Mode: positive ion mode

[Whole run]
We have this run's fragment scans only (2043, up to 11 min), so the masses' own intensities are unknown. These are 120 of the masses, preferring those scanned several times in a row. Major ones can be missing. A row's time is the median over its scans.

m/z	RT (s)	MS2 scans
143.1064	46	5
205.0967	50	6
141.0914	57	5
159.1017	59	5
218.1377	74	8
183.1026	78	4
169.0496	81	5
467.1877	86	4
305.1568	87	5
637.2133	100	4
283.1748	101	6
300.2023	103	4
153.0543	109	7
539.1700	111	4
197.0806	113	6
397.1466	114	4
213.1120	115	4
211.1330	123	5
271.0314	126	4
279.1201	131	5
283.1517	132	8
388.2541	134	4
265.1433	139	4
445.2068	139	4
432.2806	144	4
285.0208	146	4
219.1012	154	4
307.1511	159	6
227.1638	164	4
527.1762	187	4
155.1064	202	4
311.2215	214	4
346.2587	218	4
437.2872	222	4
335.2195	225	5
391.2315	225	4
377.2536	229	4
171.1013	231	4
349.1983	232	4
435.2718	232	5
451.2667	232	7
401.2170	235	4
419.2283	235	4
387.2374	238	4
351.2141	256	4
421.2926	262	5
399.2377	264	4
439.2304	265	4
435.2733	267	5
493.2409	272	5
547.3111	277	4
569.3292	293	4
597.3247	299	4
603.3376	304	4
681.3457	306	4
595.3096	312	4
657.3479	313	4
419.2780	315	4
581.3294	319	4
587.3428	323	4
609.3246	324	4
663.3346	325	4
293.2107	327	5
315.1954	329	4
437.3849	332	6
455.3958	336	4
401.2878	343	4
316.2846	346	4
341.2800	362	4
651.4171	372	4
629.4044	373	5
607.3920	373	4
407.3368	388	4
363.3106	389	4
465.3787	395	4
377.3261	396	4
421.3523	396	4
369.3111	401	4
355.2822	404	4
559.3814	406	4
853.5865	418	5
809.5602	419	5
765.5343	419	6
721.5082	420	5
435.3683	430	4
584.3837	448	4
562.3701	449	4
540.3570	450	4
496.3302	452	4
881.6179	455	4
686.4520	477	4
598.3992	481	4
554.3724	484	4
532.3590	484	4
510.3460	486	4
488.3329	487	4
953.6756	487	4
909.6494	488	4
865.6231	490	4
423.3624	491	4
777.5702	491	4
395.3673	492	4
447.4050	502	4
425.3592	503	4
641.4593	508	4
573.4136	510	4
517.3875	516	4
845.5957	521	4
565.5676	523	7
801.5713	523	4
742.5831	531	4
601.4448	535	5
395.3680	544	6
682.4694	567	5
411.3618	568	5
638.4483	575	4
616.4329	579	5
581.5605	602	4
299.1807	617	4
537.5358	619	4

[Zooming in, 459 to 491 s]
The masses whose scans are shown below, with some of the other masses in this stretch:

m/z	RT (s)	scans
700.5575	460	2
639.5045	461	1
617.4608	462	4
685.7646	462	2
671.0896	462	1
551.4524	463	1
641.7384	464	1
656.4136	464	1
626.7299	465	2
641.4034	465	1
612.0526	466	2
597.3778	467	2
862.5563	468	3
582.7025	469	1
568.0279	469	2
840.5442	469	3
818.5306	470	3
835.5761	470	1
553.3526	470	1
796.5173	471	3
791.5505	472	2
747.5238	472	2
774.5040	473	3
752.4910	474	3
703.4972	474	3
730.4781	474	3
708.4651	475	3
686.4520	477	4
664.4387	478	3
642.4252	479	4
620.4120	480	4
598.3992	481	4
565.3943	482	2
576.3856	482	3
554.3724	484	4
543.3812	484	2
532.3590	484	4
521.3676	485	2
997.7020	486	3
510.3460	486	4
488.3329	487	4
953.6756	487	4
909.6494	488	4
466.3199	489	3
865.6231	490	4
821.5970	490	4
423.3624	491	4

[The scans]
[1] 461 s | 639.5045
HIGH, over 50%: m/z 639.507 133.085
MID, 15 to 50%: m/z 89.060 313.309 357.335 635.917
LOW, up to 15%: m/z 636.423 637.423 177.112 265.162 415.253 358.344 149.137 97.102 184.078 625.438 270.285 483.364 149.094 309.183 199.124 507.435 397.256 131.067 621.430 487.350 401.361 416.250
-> Best ion formula, uncertain: C34H71O10+. This scan alone may not settle the call.
Possible structures for C34H70O10 [M+H]+ (probability):
- CCCCCCCCCCCCCCCCOCCOCCOCCOCCOCCOCCOCCOCCOCCO: 15%
- CC(C)(C)OCCCCCCCCCCCCCCOCCOCCOCCOCCOCCOCCOCCOCCO: 4%
- other: 81%
Assigned peaks:
- m/z 97.102 C7H13+
- m/z 313.309 C20H41O2+
- m/z 357.335 C22H45O3+
- m/z 401.361 C24H49O4+
- m/z 415.253 C18H39O10+
- m/z 639.507 C34H71O10+ (precursor)

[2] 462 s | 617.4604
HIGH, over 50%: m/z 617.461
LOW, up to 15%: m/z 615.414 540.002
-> Best ion formula, uncertain: C32H66NaO9+. This ion alone may not settle the call.

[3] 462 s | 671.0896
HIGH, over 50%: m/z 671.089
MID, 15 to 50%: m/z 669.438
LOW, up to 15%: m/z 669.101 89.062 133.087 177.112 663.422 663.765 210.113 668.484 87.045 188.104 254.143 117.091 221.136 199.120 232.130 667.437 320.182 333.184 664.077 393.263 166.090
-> Small ions: 117.091 C6H13O2+, 87.045 C4H7O2+. No confident formula. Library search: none.

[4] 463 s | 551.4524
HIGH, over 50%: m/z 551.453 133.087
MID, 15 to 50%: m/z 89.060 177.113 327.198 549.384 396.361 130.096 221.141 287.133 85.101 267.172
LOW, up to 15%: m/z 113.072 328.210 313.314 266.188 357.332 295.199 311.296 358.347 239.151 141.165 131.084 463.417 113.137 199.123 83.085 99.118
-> Ion formula C30H63O8+; adduct and structure open. This scan alone may not settle the call.

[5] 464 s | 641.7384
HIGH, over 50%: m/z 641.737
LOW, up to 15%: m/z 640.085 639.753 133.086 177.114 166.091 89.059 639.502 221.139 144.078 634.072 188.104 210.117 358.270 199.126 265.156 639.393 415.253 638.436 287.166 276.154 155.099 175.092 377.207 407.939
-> Small ions: 133.086 C6H13O3+, 89.059 C4H9O2+. No confident formula. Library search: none.

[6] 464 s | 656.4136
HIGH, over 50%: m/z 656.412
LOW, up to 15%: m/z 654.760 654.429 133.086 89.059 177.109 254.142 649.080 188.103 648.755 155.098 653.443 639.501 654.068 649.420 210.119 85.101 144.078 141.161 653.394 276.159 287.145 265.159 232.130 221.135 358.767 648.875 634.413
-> Small ions: 133.086 C6H13O3+, 89.059 C4H9O2+, 85.101 C6H13+. No confident formula. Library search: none.

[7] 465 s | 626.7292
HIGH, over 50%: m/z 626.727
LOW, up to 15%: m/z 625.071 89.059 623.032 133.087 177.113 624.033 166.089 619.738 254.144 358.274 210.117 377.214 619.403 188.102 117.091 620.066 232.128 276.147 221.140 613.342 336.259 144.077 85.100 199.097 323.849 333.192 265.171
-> Small ions: 144.077 C5H10N3O2+, 117.091 C6H13O2+, 89.059 C4H9O2+. No confident formula. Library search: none.

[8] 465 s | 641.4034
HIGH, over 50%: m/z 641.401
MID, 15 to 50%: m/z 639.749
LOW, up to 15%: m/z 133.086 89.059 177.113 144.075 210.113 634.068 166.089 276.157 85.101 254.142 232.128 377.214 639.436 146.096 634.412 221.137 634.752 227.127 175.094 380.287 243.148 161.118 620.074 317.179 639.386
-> Best ion formula, uncertain: C36H58NaO8+. This scan alone may not settle the call.

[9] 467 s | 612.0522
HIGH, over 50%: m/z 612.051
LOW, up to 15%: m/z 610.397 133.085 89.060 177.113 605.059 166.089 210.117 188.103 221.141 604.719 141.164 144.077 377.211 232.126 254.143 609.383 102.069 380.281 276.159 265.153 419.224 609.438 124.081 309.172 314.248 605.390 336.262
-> Small ions: 141.164 C10H21+, 89.060 C4H9O2+. No confident formula. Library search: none.

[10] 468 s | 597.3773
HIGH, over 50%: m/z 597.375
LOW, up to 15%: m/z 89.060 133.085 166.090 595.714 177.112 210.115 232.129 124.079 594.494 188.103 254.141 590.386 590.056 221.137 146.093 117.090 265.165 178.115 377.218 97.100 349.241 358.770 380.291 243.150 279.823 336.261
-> Small ions: 97.100 C7H13+, 89.060 C4H9O2+. No confident formula. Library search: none.

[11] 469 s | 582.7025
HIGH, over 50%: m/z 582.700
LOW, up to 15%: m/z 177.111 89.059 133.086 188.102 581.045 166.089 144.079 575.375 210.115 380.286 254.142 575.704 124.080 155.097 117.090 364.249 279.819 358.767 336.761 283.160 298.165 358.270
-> Small ions: 133.086 C6H13O3+, 89.059 C4H9O2+. No confident formula. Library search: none.

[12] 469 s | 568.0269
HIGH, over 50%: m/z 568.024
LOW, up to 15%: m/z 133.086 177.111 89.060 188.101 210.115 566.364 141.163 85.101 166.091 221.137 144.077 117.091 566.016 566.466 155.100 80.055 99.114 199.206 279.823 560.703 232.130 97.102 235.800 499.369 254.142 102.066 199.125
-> Small ions: 141.163 C10H21+, 133.086 C6H13O3+, 117.091 C6H13O2+, 97.102 C7H13+, 85.101 C6H13+. No confident formula. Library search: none.

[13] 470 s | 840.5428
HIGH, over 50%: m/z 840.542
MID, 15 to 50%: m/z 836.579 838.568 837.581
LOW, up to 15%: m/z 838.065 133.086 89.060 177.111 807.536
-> Small ions: 133.086 C6H13O3+, 89.060 C4H9O2+. No confident formula. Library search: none.

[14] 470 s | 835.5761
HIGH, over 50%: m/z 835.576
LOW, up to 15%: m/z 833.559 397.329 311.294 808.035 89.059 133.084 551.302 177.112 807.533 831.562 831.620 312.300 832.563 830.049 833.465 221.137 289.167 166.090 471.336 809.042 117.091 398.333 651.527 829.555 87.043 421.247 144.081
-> Best ion formula, uncertain: C42H84NaO14+. This ion alone may not settle the call.

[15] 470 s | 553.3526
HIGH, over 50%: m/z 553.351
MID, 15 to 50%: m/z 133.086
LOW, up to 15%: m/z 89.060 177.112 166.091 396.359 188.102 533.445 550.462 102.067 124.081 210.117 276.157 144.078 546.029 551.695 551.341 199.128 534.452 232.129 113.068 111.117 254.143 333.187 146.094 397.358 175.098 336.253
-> Best ion formula, uncertain: C32H50NaO6+. This scan alone may not settle the call.

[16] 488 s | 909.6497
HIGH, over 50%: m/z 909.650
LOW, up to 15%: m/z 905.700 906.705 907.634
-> Best ion formula, uncertain: C46H94NaO15+. This ion alone may not settle the call.

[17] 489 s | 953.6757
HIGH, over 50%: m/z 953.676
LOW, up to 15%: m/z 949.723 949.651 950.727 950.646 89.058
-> Ion formula C48H98NaO16+; adduct and structure open. This ion alone may not settle the call.

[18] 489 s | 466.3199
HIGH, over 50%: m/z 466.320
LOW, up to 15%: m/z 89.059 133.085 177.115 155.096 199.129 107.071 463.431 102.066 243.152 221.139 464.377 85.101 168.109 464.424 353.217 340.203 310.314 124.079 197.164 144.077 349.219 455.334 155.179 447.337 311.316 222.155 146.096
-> Small ions: 155.179 C11H23+, 146.096 C10H12N+, 102.066 C3H8N3O+, 89.059 C4H9O2+, 85.101 C6H13+. No confident formula. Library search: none.

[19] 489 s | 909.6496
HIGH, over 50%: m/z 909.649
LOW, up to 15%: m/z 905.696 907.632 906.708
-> Best ion formula, uncertain: C46H94NaO15+. This ion alone may not settle the call.

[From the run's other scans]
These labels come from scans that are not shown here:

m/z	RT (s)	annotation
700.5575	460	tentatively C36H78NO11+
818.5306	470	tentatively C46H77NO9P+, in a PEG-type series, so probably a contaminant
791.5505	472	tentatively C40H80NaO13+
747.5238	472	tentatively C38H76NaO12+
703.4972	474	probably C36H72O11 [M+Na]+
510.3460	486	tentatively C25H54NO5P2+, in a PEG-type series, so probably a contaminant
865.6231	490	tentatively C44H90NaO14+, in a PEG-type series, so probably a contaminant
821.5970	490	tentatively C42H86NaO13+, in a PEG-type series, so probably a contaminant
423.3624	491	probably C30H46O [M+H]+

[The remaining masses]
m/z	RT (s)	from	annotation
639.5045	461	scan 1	tentatively C34H71O10+
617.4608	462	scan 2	tentatively C32H66NaO9+
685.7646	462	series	probably an ethoxylated polymer, in a series 44.026 Da apart in neutral mass
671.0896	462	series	probably an ethoxylated polymer, in a series 44.026 Da apart in neutral mass
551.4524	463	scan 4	probably C30H63O8+
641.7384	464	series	probably an ethoxylated polymer, in a series 44.026 Da apart in neutral mass
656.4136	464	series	probably an ethoxylated polymer, in a series 44.026 Da apart in neutral mass
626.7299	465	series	probably an ethoxylated polymer, in a series 44.026 Da apart in neutral mass
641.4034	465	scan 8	tentatively C36H58NaO8+, in a PEG-type series, so probably a contaminant
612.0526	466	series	probably an ethoxylated polymer, in a series 44.026 Da apart in neutral mass
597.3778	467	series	probably an ethoxylated polymer, in a series 44.026 Da apart in neutral mass
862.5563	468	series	probably an ethoxylated polymer, in a series 44.026 Da apart in neutral mass
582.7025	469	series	probably an ethoxylated polymer, in a series 44.026 Da apart in neutral mass
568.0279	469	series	probably an ethoxylated polymer, in a series 44.026 Da apart in neutral mass
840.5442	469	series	probably an ethoxylated polymer, in a series 44.026 Da apart in neutral mass
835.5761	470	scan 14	tentatively C42H84NaO14+
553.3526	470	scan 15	tentatively C32H50NaO6+, in a PEG-type series, so probably a contaminant
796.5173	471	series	probably an ethoxylated polymer, in a series 44.026 Da apart in neutral mass
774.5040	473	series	probably an ethoxylated polymer, in a series 44.026 Da apart in neutral mass
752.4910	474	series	probably an ethoxylated polymer, in a series 44.026 Da apart in neutral mass
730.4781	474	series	probably an ethoxylated polymer, in a series 44.026 Da apart in neutral mass
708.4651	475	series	probably an ethoxylated polymer, in a series 44.026 Da apart in neutral mass
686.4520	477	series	probably an ethoxylated polymer, in a series 44.026 Da apart in neutral mass
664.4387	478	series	probably an ethoxylated polymer, in a series 44.026 Da apart in neutral mass
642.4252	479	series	probably an ethoxylated polymer, in a series 44.026 Da apart in neutral mass
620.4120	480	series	probably an ethoxylated polymer, in a series 44.026 Da apart in neutral mass
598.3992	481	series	probably an ethoxylated polymer, in a series 44.026 Da apart in neutral mass
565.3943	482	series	probably an ethoxylated polymer, in a series 44.026 Da apart in neutral mass
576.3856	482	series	probably an ethoxylated polymer, in a series 44.026 Da apart in neutral mass
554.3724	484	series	probably an ethoxylated polymer, in a series 44.026 Da apart in neutral mass
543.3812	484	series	probably an ethoxylated polymer, in a series 44.026 Da apart in neutral mass
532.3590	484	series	probably an ethoxylated polymer, in a series 44.026 Da apart in neutral mass
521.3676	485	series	probably an ethoxylated polymer, in a series 44.026 Da apart in neutral mass
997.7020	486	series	probably an ethoxylated polymer, in a series 44.026 Da apart in neutral mass
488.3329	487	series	probably an ethoxylated polymer, in a series 44.026 Da apart in neutral mass
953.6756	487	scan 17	probably C48H98NaO16+, in a PEG-type series, so probably a contaminant
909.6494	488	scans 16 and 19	tentatively C46H94NaO15+, in a PEG-type series, so probably a contaminant
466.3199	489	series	probably an ethoxylated polymer, in a series 44.026 Da apart in neutral mass